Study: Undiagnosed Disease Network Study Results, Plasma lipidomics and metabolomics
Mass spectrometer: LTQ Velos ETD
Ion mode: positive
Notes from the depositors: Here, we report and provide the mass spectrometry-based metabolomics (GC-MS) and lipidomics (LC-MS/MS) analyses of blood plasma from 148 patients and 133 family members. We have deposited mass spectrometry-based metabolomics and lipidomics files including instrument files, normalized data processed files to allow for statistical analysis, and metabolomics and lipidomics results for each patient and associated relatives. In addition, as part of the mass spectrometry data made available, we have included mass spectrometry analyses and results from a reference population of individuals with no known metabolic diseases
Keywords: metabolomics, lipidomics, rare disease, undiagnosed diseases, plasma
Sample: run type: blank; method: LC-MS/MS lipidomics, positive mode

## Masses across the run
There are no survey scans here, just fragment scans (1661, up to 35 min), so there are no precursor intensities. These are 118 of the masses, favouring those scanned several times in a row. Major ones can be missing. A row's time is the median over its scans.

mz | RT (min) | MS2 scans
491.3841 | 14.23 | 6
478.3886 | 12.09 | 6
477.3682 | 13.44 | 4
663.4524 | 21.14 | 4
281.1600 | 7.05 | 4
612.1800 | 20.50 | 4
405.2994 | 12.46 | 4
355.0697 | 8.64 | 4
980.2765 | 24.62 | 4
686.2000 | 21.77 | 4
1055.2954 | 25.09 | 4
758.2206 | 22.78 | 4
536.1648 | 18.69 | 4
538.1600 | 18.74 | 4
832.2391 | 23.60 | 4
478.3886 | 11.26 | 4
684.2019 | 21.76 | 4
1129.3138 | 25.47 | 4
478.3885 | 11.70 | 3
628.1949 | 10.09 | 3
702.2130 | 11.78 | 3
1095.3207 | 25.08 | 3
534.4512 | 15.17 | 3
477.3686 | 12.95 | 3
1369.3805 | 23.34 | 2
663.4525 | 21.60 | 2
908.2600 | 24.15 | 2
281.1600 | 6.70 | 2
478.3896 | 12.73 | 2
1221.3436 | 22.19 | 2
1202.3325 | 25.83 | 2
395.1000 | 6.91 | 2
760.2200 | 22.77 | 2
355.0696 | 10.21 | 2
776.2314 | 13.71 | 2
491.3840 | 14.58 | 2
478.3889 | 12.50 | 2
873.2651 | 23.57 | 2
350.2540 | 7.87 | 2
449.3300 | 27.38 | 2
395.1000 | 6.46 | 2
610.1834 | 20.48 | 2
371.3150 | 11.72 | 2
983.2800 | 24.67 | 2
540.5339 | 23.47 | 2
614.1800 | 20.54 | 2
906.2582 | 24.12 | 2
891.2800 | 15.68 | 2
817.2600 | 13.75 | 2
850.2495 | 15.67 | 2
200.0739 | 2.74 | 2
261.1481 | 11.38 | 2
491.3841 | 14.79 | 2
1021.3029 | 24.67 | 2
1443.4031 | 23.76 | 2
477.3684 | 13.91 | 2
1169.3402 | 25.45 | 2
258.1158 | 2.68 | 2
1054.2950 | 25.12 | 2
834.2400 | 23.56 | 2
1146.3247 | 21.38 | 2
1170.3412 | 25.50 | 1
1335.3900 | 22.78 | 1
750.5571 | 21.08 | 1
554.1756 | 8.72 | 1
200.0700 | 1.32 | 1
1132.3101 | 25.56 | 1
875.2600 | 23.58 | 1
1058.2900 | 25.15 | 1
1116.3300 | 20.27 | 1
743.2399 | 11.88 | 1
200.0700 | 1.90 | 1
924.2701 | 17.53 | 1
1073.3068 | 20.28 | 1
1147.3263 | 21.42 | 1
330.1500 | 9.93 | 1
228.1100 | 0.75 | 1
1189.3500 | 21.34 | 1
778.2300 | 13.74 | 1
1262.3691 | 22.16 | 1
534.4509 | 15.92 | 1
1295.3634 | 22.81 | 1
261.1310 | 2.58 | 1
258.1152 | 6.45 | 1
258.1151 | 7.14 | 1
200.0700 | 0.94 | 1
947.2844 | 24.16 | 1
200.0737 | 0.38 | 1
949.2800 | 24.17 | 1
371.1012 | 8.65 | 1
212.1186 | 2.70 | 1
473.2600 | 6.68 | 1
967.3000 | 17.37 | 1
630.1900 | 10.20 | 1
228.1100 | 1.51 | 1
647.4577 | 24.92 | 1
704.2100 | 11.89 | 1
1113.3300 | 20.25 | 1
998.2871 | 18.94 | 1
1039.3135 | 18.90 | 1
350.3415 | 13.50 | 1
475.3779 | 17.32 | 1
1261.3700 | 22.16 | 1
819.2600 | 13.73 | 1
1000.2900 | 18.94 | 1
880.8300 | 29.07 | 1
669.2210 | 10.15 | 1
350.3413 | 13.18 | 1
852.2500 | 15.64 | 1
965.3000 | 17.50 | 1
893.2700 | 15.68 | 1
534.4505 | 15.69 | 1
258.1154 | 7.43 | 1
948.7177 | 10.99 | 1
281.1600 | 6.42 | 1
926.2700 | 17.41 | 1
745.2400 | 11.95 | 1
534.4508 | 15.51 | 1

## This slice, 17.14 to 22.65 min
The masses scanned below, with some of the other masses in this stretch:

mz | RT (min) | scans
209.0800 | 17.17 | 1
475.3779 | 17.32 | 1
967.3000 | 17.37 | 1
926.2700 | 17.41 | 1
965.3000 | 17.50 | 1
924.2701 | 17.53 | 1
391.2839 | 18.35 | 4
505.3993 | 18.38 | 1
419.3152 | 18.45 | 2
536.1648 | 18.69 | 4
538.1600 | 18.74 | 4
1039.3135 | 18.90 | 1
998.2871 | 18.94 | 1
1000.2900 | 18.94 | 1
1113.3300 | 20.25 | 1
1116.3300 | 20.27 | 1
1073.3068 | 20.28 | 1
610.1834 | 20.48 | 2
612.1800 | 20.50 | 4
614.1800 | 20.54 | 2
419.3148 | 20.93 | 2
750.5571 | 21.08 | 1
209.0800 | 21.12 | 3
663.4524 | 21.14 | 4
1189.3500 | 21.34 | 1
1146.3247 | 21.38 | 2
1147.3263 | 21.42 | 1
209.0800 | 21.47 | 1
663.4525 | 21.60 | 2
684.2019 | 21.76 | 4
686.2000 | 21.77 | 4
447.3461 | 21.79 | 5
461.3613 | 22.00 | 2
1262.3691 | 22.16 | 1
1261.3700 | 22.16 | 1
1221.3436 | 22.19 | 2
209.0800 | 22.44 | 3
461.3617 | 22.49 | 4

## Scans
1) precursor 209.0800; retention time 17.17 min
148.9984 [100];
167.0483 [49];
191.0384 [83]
Reads as siloxane background ion. This scan alone may not settle the call.

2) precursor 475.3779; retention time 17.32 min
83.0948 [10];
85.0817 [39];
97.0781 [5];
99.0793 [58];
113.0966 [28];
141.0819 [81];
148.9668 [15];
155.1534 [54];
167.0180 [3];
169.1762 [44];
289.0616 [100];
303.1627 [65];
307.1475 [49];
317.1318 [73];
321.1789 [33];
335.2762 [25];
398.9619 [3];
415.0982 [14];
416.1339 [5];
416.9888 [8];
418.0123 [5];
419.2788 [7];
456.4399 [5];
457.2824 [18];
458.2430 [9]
Fragments with one fitting formula: 155.1534 C9H19N2+, 113.0966 C7H13O+.

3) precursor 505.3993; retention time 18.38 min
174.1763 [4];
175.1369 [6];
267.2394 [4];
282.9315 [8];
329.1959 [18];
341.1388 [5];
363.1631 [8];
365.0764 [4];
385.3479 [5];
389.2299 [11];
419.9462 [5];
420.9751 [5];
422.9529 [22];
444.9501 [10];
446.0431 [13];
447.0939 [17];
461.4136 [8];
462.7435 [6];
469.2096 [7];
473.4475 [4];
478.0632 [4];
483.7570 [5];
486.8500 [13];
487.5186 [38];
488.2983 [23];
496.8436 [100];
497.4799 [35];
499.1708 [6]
Reads as siloxane background ion. This scan alone may not settle the call.

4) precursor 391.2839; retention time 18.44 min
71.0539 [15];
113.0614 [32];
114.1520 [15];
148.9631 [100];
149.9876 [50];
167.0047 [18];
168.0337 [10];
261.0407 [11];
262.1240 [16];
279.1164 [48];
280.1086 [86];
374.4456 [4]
Best ion formula, uncertain: C24H39O4+. This scan alone may not settle the call. Much of the strong signal is not assigned to this ion.

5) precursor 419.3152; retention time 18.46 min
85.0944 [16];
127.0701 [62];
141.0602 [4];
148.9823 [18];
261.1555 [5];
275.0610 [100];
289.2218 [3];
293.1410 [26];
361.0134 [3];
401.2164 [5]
The ion is C26H43O4+. This scan alone may not settle the call. Much of the strong signal is not assigned to this ion.

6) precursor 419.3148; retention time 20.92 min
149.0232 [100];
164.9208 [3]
[M+H]+ of C26H42O4; a weak lead is Diisononyl phthalate, CC(C)CCCCCCOC(=O)c1ccccc1C(=O)OCCCCCCC(C)C or something close to it.
Peak assignments: 149.0232 C8H5O3+
Possible structures for C26H42O4 [M+H]+ (probability): Diisononyl phthalate, CC(C)CCCCCCOC(=O)c1ccccc1C(=O)OCCCCCCC(C)C, p=0.26 | CCCCC(C)COC(=O)c1ccccc1C(=O)OCCC(C)CC(C)CCCC, p=0.07 | Dinonyl phthalate, CCCCCCCCCOC(=O)c1ccccc1C(=O)OCCCCCCCCC, p=0.05 | Octyl decyl phthalate, CCCCCCCCCCOC(=O)c1ccccc1C(=O)OCCCCCCCC, p=0.05 | none of these, p=0.57

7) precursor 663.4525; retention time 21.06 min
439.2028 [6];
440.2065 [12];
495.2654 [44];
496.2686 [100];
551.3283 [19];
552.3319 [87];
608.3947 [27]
[M+H]+ of C42H63O4P, probably Tris(2,4-di-tert-butylphenyl)phosphate, CC(C)(C)c1ccc(OP(=O)(Oc2ccc(C(C)(C)C)cc2C(C)(C)C)Oc2ccc(C(C)(C)C)cc2C(C)(C)C)c(C(C)(C)C)c1. Class: Organic phosphoric acids and derivatives.
Peak assignments: 439.2028 C26H32O4P+ | 495.2654 C30H40O4P+ | 551.3283 C34H48O4P+ | 552.3319 C34H49O4P+• | 608.3947 C38H57O4P+•
Possible structures for C42H63O4P [M+H]+ (probability): Tris(2,4-di-tert-butylphenyl)phosphate, CC(C)(C)c1ccc(OP(=O)(Oc2ccc(C(C)(C)C)cc2C(C)(C)C)Oc2ccc(C(C)(C)C)cc2C(C)(C)C)c(C(C)(C)C)c1, p=0.82 | none of these, p=0.18

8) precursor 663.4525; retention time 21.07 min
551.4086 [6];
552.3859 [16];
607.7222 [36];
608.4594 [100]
The ion is C42H64O4P+. This scan alone may not settle the call. Much of the strong signal is not assigned to this ion.

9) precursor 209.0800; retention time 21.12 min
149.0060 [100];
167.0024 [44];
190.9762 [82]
Best ion formula, uncertain: C11H13O4+. This scan alone may not settle the call. Much of the strong signal is not assigned to this ion.

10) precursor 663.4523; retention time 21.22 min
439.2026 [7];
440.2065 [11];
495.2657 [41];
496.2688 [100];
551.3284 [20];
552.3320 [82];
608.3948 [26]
[M+H]+ of C42H63O4P, probably Tris(2,4-di-tert-butylphenyl)phosphate, CC(C)(C)c1ccc(OP(=O)(Oc2ccc(C(C)(C)C)cc2C(C)(C)C)Oc2ccc(C(C)(C)C)cc2C(C)(C)C)c(C(C)(C)C)c1.
Peak assignments: 439.2026 C26H32O4P+ | 495.2657 C30H40O4P+ | 551.3284 C34H48O4P+ | 552.3320 C34H49O4P+• | 608.3948 C38H57O4P+•
Possible structures for C42H63O4P [M+H]+ (probability): Tris(2,4-di-tert-butylphenyl)phosphate, CC(C)(C)c1ccc(OP(=O)(Oc2ccc(C(C)(C)C)cc2C(C)(C)C)Oc2ccc(C(C)(C)C)cc2C(C)(C)C)c(C(C)(C)C)c1, p=0.82 | none of these, p=0.18

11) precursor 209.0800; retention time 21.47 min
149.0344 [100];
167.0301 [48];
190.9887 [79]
Best ion formula, uncertain: C11H13O4+. This scan alone may not settle the call. Much of the strong signal is not assigned to this ion.

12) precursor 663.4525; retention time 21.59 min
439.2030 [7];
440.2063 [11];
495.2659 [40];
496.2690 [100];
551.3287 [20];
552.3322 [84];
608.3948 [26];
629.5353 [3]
[M+H]+ of C42H63O4P, probably Tris(2,4-di-tert-butylphenyl)phosphate, CC(C)(C)c1ccc(OP(=O)(Oc2ccc(C(C)(C)C)cc2C(C)(C)C)Oc2ccc(C(C)(C)C)cc2C(C)(C)C)c(C(C)(C)C)c1. Class: Organic phosphoric acids and derivatives.
Peak assignments: 439.2030 C26H32O4P+ | 495.2659 C30H40O4P+ | 551.3287 C34H48O4P+ | 552.3322 C34H49O4P+• | 608.3948 C38H57O4P+•
Possible structures for C42H63O4P [M+H]+ (probability): Tris(2,4-di-tert-butylphenyl)phosphate, CC(C)(C)c1ccc(OP(=O)(Oc2ccc(C(C)(C)C)cc2C(C)(C)C)Oc2ccc(C(C)(C)C)cc2C(C)(C)C)c(C(C)(C)C)c1, p=0.81 | none of these, p=0.19

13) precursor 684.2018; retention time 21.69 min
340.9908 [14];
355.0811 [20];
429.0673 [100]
Reads as siloxane background ion. This scan alone may not settle the call.

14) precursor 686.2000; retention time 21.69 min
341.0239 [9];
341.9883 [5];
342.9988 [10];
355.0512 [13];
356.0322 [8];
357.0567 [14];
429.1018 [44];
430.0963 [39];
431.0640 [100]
Reads as siloxane background ion. This scan alone may not settle the call.

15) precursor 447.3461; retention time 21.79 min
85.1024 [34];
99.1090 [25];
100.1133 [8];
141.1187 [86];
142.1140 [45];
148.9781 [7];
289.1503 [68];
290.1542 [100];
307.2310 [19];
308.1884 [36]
Best ion formula, uncertain: C28H47O4+. Much of the strong signal is not assigned to this ion.

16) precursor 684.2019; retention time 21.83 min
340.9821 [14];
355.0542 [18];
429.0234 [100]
Reads as siloxane background ion. This scan alone may not settle the call.

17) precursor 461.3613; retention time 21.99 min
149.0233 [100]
C29H49O4+; most likely C29H48O4 as [M+H]+. No structure assigned. Class: Benzene and substituted derivatives.
Peak assignments: 149.0233 C8H5O3+
Possible structures for C29H48O4 [M+H]+ (probability): 1-O-decyl 2-O-undecyl benzene-1,2-dicarboxylate, CCCCCCCCCCCOC(=O)c1ccccc1C(=O)OCCCCCCCCCC, p=0.23 | 2-henicosoxycarbonylbenzoic acid, CCCCCCCCCCCCCCCCCCCCCOC(=O)c1ccccc1C(=O)O, p=0.11 | none of these, p=0.66

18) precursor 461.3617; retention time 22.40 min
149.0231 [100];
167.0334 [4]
C29H49O4+; most likely C29H48O4 as [M+H]+. No structure assigned. Class: Benzene and substituted derivatives.
Peak assignments: 149.0231 C8H5O3+
Possible structures for C29H48O4 [M+H]+ (probability): 1-O-decyl 2-O-undecyl benzene-1,2-dicarboxylate, CCCCCCCCCCCOC(=O)c1ccccc1C(=O)OCCCCCCCCCC, p=0.25 | CCCCCCCCCCCCCCOC(=O)c1ccccc1C(=O)OC(C(C)C)C(C)C, p=0.04 | 2-O-heptan-2-yl 1-O-tetradecyl benzene-1,2-dicarboxylate, CCCCCCCCCCCCCCOC(=O)c1ccccc1C(=O)OC(C)CCCCC, p=0.03 | 1-O-decyl 2-O-(9-methyldecyl) benzene-1,2-dicarboxylate, CCCCCCCCCCOC(=O)c1ccccc1C(=O)OCCCCCCCCC(C)C, p=0.03 | none of these, p=0.65

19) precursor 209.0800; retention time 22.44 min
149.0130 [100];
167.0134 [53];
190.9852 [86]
Best ion formula, uncertain: C11H13O4+. This scan alone may not settle the call. Much of the strong signal is not assigned to this ion.

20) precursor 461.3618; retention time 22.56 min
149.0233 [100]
C29H49O4+; most likely C29H48O4 as [M+H]+. No structure assigned.
Peak assignments: 149.0233 C8H5O3+
Possible structures for C29H48O4 [M+H]+ (probability): 1-O-decyl 2-O-undecyl benzene-1,2-dicarboxylate, CCCCCCCCCCCOC(=O)c1ccccc1C(=O)OCCCCCCCCCC, p=0.25 | CCCCCCCCCCCCCCOC(=O)c1ccccc1C(=O)OC(C(C)C)C(C)C, p=0.04 | 2-O-heptan-2-yl 1-O-tetradecyl benzene-1,2-dicarboxylate, CCCCCCCCCCCCCCOC(=O)c1ccccc1C(=O)OC(C)CCCCC, p=0.03 | 1-O-decyl 2-O-(9-methyldecyl) benzene-1,2-dicarboxylate, CCCCCCCCCCOC(=O)c1ccccc1C(=O)OCCCCCCCCC(C)C, p=0.03 | none of these, p=0.65

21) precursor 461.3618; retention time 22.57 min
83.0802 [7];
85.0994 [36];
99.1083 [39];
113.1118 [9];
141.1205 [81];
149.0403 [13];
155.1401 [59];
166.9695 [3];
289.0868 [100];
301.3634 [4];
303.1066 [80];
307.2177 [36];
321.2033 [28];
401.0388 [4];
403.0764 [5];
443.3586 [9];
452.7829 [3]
The ion is C29H49O4+. This scan alone may not settle the call. Much of the strong signal is not assigned to this ion.

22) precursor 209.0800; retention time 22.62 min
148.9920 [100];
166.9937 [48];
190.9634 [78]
Best ion formula, uncertain: C11H13O4+. Much of the strong signal is not assigned to this ion.

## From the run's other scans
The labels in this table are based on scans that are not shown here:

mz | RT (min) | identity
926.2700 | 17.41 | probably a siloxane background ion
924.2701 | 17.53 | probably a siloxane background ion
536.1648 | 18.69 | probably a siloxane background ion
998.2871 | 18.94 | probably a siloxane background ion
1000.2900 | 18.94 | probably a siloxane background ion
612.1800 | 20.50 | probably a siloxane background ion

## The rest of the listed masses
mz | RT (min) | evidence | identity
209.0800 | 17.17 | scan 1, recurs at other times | probably a siloxane background ion (perhaps background, or a peak's tail)
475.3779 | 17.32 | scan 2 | unknown
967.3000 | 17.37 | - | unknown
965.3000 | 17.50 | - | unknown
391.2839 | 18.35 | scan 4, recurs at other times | tentatively C24H39O4+ (the spectrum may be mixed) (perhaps background, or a peak's tail)
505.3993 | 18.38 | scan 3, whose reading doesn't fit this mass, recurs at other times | unknown (perhaps background, or a peak's tail)
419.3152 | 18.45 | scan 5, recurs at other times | probably C26H43O4+ (the spectrum may be mixed) (perhaps background, or a peak's tail)
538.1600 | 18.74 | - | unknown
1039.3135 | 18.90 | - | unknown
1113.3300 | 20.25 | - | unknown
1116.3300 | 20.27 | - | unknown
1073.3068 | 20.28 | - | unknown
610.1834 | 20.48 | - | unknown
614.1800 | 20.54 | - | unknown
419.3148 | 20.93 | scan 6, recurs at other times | tentatively Diisononyl phthalate or an isomer, C26H42O4 [M+H]+, usually a lab contaminant (perhaps background, or a peak's tail)
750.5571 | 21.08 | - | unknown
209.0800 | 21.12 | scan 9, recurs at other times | tentatively C11H13O4+ (the spectrum may be mixed) (perhaps background, or a peak's tail)
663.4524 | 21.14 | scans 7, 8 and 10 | likely Tris(2,4-di-tert-butylphenyl)phosphate, C42H63O4P [M+H]+, usually a lab contaminant
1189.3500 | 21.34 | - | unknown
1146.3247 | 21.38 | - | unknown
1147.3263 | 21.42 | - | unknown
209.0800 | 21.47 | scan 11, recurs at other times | tentatively C11H13O4+ (the spectrum may be mixed) (perhaps background, or a peak's tail)
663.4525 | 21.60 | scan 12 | likely Tris(2,4-di-tert-butylphenyl)phosphate, C42H63O4P [M+H]+, usually a lab contaminant
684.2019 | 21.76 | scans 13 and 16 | probably a siloxane background ion
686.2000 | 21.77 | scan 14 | probably a siloxane background ion
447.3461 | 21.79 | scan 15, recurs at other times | tentatively C28H47O4+ (the spectrum may be mixed) (perhaps background, or a peak's tail)
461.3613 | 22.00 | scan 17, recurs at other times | probably C29H48O4 [M+H]+ (perhaps background, or a peak's tail)
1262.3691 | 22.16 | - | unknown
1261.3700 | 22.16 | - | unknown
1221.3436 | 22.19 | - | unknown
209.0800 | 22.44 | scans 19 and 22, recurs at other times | tentatively C11H13O4+ (the spectrum may be mixed) (perhaps background, or a peak's tail)
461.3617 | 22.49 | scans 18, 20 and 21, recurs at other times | probably C29H48O4 [M+H]+ (perhaps background, or a peak's tail)